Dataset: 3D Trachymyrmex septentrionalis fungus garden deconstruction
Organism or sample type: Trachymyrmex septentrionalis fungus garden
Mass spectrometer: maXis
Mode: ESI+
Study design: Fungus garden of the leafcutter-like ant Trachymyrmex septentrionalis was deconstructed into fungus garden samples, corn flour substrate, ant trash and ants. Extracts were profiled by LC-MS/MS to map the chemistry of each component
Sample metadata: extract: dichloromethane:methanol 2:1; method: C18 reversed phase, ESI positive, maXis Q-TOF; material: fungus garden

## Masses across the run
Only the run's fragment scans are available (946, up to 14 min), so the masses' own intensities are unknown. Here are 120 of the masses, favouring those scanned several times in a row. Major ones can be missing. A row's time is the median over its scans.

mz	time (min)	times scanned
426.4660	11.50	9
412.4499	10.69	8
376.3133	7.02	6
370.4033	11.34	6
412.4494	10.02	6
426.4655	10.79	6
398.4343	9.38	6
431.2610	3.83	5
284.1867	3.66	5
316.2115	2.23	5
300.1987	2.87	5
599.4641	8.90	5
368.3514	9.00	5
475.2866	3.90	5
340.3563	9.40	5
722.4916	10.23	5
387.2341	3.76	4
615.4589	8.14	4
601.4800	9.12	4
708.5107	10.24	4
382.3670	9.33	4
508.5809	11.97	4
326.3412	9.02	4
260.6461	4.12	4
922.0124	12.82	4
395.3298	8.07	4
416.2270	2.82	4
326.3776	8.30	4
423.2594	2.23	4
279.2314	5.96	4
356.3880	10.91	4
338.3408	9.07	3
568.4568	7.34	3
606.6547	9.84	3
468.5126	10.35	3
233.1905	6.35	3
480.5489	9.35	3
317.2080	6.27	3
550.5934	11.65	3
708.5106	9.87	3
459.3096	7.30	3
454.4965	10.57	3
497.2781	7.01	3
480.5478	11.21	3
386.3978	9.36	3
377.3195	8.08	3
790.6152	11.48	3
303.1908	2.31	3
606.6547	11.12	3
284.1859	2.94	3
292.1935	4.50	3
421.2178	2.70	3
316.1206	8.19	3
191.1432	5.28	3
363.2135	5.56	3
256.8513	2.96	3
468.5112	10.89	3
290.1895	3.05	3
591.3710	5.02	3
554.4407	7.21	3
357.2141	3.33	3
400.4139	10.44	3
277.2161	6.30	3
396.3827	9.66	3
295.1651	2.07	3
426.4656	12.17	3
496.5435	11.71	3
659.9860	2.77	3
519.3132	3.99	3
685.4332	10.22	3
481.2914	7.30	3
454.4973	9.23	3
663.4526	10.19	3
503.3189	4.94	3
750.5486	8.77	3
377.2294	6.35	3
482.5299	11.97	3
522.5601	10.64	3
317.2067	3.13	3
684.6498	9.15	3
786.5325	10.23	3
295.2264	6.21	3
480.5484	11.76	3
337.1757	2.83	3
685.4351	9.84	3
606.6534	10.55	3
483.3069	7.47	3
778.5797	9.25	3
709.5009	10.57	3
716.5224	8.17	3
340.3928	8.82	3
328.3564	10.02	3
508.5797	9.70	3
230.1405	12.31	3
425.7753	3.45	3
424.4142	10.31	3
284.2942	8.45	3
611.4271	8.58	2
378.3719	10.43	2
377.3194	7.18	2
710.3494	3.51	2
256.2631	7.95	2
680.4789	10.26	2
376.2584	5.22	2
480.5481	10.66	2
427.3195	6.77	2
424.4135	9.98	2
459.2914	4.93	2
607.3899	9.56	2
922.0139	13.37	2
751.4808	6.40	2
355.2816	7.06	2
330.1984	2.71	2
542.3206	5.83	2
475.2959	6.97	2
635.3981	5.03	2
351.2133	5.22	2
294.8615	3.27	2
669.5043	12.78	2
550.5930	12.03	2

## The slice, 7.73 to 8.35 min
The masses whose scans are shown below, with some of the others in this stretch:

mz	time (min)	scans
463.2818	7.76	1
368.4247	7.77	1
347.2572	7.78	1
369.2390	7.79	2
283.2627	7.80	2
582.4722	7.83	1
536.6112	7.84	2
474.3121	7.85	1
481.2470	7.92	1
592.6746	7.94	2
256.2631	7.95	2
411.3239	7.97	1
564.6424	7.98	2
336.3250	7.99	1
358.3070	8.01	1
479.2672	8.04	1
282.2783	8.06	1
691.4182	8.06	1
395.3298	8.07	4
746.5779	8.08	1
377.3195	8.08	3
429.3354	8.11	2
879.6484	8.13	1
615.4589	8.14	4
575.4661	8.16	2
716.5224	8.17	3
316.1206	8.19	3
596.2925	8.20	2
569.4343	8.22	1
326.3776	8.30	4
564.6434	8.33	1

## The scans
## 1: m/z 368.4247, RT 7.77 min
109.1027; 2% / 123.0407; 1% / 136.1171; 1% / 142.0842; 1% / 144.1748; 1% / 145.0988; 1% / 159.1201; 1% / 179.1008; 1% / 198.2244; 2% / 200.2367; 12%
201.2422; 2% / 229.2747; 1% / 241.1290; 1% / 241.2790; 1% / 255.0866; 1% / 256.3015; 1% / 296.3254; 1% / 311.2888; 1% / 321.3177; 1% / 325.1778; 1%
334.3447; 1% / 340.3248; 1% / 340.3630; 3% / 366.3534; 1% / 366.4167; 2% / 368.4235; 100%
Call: The ion is C25H54N+. Class: Organonitrogen compounds.
Peak formulas, by exact mass: 368.4235 C25H54N+ (precursor); 256.3015 C17H38N+; 200.2367 C13H30N+; 144.1748 C9H22N+

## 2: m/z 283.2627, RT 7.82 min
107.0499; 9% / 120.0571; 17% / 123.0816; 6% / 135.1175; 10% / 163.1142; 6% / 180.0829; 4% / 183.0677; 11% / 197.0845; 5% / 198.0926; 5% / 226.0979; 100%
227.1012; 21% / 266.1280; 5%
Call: Best ion formula, uncertain: C18H35O2+. Much of the strong signal is not assigned to this ion.

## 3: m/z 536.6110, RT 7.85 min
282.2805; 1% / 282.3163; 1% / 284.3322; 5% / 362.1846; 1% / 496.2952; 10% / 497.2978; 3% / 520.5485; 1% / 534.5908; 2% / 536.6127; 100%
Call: Best ion formula, uncertain: C37H78N+.

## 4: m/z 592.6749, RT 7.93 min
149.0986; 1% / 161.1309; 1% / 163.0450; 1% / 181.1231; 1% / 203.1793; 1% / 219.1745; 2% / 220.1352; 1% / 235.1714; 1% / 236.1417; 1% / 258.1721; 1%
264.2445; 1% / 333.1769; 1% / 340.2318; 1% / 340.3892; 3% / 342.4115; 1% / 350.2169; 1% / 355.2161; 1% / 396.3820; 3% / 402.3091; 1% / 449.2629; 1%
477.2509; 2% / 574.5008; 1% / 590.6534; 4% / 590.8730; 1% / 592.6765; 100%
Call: The ion is C41H86N+. A better scan would help confirm this.

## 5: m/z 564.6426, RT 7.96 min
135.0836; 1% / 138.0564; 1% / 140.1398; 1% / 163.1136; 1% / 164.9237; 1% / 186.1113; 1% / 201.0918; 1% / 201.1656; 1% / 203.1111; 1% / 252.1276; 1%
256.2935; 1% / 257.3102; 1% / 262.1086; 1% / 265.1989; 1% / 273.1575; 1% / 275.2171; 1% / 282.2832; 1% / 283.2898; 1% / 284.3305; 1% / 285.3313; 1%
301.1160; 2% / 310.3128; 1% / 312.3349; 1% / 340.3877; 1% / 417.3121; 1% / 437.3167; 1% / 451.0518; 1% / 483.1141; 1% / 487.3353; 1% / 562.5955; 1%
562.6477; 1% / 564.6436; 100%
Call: Best ion formula, uncertain: C39H82N+.

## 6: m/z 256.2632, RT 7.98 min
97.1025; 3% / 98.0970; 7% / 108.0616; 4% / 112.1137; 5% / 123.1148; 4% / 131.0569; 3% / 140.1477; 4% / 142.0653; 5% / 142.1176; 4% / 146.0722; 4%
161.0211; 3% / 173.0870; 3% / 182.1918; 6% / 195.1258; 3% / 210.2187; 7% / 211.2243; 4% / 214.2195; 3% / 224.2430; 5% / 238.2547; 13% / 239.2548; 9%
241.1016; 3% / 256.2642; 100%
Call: Ion C16H34NO+, likely [M+H]+ of C16H33NO; structure open.

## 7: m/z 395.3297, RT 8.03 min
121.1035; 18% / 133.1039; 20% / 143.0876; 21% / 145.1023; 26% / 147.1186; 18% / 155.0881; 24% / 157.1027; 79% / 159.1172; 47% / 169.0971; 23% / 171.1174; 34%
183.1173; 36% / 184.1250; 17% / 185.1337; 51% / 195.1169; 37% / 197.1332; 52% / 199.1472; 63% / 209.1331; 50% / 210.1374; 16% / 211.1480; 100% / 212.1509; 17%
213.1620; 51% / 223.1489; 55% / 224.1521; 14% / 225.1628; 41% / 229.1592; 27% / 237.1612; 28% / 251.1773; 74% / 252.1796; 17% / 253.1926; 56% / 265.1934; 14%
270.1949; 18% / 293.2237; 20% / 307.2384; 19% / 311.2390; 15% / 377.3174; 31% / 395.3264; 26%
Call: The ion is C28H43O+.

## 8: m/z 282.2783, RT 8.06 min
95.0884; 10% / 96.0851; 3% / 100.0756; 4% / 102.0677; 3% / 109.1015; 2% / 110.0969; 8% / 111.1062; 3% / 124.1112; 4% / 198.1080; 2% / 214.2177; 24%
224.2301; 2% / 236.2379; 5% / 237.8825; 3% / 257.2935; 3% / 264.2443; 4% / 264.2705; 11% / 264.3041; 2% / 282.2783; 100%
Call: The ion is C18H36NO+.
Peak formulas, by exact mass: 282.2783 C18H36NO+ (precursor); 264.2705 C18H34N+; 236.2379 C16H30N+; 214.2177 C13H28NO+; 110.0969 C7H12N+; 109.1015 C8H13+; 100.0756 C5H10NO+

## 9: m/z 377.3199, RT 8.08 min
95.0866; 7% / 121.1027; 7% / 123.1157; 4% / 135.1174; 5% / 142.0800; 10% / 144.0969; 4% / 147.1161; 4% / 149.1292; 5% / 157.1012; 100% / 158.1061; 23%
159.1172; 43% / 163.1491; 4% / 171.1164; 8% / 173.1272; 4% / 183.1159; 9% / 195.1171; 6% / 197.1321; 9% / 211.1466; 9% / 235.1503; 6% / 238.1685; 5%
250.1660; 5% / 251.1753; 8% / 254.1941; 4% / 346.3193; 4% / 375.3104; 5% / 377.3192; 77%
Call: Best ion formula, uncertain: C28H41+. A better scan would help confirm this.
Peak formulas, by exact mass: 377.3192 C28H41+ (precursor); 235.1503 C18H19+; 197.1321 C15H17+; 195.1171 C15H15+; 171.1164 C13H15+; 163.1491 C12H19+; 159.1172 C12H15+; 157.1012 C12H13+; 135.1174 C10H15+; 95.0866 C7H11+

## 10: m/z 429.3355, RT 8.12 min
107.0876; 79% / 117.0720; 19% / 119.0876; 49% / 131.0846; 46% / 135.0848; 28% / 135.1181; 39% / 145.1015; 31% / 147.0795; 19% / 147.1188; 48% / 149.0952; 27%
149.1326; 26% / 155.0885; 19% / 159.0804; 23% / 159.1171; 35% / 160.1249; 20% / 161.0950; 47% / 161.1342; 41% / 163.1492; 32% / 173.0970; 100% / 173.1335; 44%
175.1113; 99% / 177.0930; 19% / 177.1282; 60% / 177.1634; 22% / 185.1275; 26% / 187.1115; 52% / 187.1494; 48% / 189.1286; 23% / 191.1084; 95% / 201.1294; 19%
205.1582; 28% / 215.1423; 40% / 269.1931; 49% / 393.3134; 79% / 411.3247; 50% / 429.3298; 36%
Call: Ion C28H45O3+, likely [M+H]+ of C28H44O3; structure open. Class: Steroids and steroid derivatives.
Chance of each structure for C28H44O3 [M+H]+: Ergosterol peroxide, CC(C)C(C)C=CC(C)C1CCC2C1(C)CCC1C23C=CC2(CC(O)CCC12C)OO3 (30%); CC(C)CC=CC(C)C1CCC2C1(C)CCC1C23C=CC2(CC(C)(O)CCC12C)OO3 (9%); CC(C)C(C)C=CC(C)C1CCC2(C)C1CCC1C3(C)CCC(O)CC34C=CC12OO4 (4%); not listed (57%)
Peak formulas, by exact mass: 411.3247 C28H43O2+; 205.1582 C14H21O+; 201.1294 C14H17O+; 191.1084 C12H15O2+; 189.1286 C13H17O+; 187.1494 C14H19+; 187.1115 C13H15O+; 177.1634 C13H21+; 177.1282 C12H17O+; 175.1113 C12H15O+; 173.1335 C13H17+; 173.0970 C12H13O+; 163.1492 C12H19+; 160.1249 C12H16+•; 159.1171 C12H15+; 159.0804 C11H11O+; 149.1326 C11H17+; 145.1015 C11H13+; 135.1181 C10H15+

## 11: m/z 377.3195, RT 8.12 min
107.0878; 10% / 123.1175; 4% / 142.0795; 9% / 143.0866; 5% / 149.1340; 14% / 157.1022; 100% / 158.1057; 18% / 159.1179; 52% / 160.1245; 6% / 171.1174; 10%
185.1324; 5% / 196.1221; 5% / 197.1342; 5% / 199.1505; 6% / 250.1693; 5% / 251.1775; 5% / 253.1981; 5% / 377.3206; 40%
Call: Best ion formula, uncertain: C28H41+.
Peak formulas, by exact mass: 377.3206 C28H41+ (precursor); 197.1342 C15H17+; 185.1324 C14H17+; 171.1174 C13H15+; 159.1179 C12H15+; 157.1022 C12H13+; 149.1340 C11H17+; 143.0866 C11H11+; 123.1175 C9H15+

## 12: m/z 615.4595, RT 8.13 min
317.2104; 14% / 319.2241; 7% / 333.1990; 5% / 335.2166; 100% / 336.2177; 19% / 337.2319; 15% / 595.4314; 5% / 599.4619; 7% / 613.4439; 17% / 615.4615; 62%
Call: Best ion formula, uncertain: C36H64NaO6+. A better scan would help confirm this.

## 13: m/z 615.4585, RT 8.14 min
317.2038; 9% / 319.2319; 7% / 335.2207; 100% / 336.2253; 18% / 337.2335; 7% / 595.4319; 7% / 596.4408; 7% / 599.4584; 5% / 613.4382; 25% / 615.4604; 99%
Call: Best ion formula, uncertain: C36H64NaO6+. A better scan would help confirm this.

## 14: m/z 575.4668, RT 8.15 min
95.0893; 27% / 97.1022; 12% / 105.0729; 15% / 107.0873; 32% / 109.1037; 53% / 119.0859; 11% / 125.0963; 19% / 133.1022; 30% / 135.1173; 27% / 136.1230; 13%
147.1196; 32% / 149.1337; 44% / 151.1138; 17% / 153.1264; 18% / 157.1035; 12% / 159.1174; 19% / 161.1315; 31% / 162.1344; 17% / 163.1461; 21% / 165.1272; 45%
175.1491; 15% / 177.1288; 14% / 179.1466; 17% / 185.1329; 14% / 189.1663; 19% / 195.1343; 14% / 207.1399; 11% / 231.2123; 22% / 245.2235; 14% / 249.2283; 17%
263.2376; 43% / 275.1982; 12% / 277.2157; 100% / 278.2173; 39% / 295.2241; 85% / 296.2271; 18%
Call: Best ion formula, uncertain: C36H63O5+. A better scan would help confirm this.

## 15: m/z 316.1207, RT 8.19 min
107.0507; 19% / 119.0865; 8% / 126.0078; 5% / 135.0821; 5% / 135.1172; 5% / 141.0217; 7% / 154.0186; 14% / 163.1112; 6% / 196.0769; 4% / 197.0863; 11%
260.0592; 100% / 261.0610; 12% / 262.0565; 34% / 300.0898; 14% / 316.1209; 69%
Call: [M+H]+ of C17H18ClN3O, probably Bumetrizole, Cc1cc(-n2nc3ccc(Cl)cc3n2)c(O)c(C(C)(C)C)c1. Class: Azoles.
Chance of each structure for C17H18ClN3O [M+H]+: Bumetrizole, Cc1cc(-n2nc3ccc(Cl)cc3n2)c(O)c(C(C)(C)C)c1 (88%); not listed (12%)
Peak formulas, by exact mass: 316.1209 C17H19ClN3O+ (precursor); 300.0898 C16H15ClN3O+; 260.0592 C13H11ClN3O+ (piece *c1cc(C)cc(-n2nc3ccc(Cl)cc3n2)c1O); 196.0769 C13H10NO+; 154.0186 C8H7ClO+•; 141.0217 C6H6ClN2+; 135.1172 C10H15+; 119.0865 C9H11+

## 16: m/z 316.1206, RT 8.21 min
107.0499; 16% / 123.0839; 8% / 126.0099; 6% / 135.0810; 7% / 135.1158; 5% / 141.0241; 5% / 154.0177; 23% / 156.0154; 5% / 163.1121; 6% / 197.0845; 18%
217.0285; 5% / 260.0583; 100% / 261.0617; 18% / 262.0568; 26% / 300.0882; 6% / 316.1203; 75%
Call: [M+H]+ of C17H18ClN3O, probably Bumetrizole, Cc1cc(-n2nc3ccc(Cl)cc3n2)c(O)c(C(C)(C)C)c1. Class: Azoles.
Chance of each structure for C17H18ClN3O [M+H]+: Bumetrizole, Cc1cc(-n2nc3ccc(Cl)cc3n2)c(O)c(C(C)(C)C)c1 (88%); not listed (12%)
Peak formulas, by exact mass: 316.1203 C17H19ClN3O+ (precursor); 260.0583 C13H11ClN3O+ (piece *c1cc(C)cc(-n2nc3ccc(Cl)cc3n2)c1O); 197.0845 C10H14ClN2+; 163.1121 C11H15O+ (piece *c1cc(C)cc(C(C)(C)C)c1O); 154.0177 C6H5ClN3+ (piece *n1nc2ccc(Cl)cc2n1); 135.0810 C9H11O+; 126.0099 C6H5ClN+; 107.0499 C7H7O+

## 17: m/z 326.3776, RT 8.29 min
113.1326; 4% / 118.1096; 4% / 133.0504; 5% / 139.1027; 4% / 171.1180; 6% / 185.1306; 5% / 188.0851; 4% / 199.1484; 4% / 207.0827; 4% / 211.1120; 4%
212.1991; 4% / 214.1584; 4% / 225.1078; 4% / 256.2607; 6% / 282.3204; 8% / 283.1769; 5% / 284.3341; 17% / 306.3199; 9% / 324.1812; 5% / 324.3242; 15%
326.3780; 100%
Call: Best ion formula, uncertain: C22H48N+.

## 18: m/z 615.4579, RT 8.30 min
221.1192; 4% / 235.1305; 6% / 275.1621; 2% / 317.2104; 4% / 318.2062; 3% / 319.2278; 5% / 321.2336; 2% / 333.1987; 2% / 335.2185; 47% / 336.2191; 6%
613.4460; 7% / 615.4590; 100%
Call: Best ion formula, uncertain: C36H64NaO6+.
Peak formulas, by exact mass: 615.4590 C36H64NaO6+ (precursor); 335.2185 C18H32NaO4+; 319.2278 C20H31O3+; 275.1621 C15H24NaO3+; 235.1305 C12H20NaO3+; 221.1192 C13H17O3+

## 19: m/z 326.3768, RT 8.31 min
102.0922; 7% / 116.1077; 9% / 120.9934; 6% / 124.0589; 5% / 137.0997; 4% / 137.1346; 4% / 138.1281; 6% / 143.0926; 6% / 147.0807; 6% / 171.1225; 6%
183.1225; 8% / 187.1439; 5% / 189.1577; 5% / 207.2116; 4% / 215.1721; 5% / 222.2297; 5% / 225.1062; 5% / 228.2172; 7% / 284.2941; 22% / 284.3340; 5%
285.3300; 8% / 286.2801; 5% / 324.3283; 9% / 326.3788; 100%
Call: Best ion formula, uncertain: C22H48N+. A better scan would help confirm this.

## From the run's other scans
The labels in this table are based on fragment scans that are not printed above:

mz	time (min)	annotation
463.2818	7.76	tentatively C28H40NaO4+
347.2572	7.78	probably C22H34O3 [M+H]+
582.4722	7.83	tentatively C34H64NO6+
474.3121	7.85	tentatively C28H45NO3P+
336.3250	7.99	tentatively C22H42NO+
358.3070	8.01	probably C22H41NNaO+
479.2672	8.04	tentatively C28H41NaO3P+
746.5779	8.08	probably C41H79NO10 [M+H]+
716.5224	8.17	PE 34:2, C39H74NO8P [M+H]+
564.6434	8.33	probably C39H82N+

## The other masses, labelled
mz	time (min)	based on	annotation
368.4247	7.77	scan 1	C25H54N+
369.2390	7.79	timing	probably [M+Na]+ of the molecule that gives 347.2572 (C22H34O3)
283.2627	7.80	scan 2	tentatively C18H35O2+ (the spectrum may be mixed)
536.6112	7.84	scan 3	tentatively C37H78N+
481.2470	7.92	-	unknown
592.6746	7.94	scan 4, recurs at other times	probably C41H86N+ (perhaps background, or a peak's tail)
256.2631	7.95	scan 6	probably C16H33NO [M+H]+
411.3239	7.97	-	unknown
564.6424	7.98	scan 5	tentatively C39H82N+
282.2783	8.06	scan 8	C18H36NO+
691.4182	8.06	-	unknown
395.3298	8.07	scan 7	probably C28H43O+
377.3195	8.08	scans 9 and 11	tentatively C28H41+
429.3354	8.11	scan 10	probably C28H44O3 [M+H]+
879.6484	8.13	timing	probably [2M+Na]+ of the molecule that gives 429.3354 (C28H44O3)
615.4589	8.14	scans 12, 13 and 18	tentatively C36H64NaO6+
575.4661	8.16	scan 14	tentatively C36H63O5+
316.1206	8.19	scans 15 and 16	likely Bumetrizole, C17H18ClN3O [M+H]+, usually a lab contaminant
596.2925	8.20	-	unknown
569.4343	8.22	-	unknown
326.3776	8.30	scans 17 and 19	tentatively C22H48N+

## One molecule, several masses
- At 7.78 min, 2 masses probably come from one molecule, C22H34O3: 347.2572 [M+H]+ and 369.2390 [M+Na]+.
- At 8.11 min, 2 masses probably come from one molecule, C28H44O3: 429.3354 [M+H]+ and 879.6484 [2M+Na]+.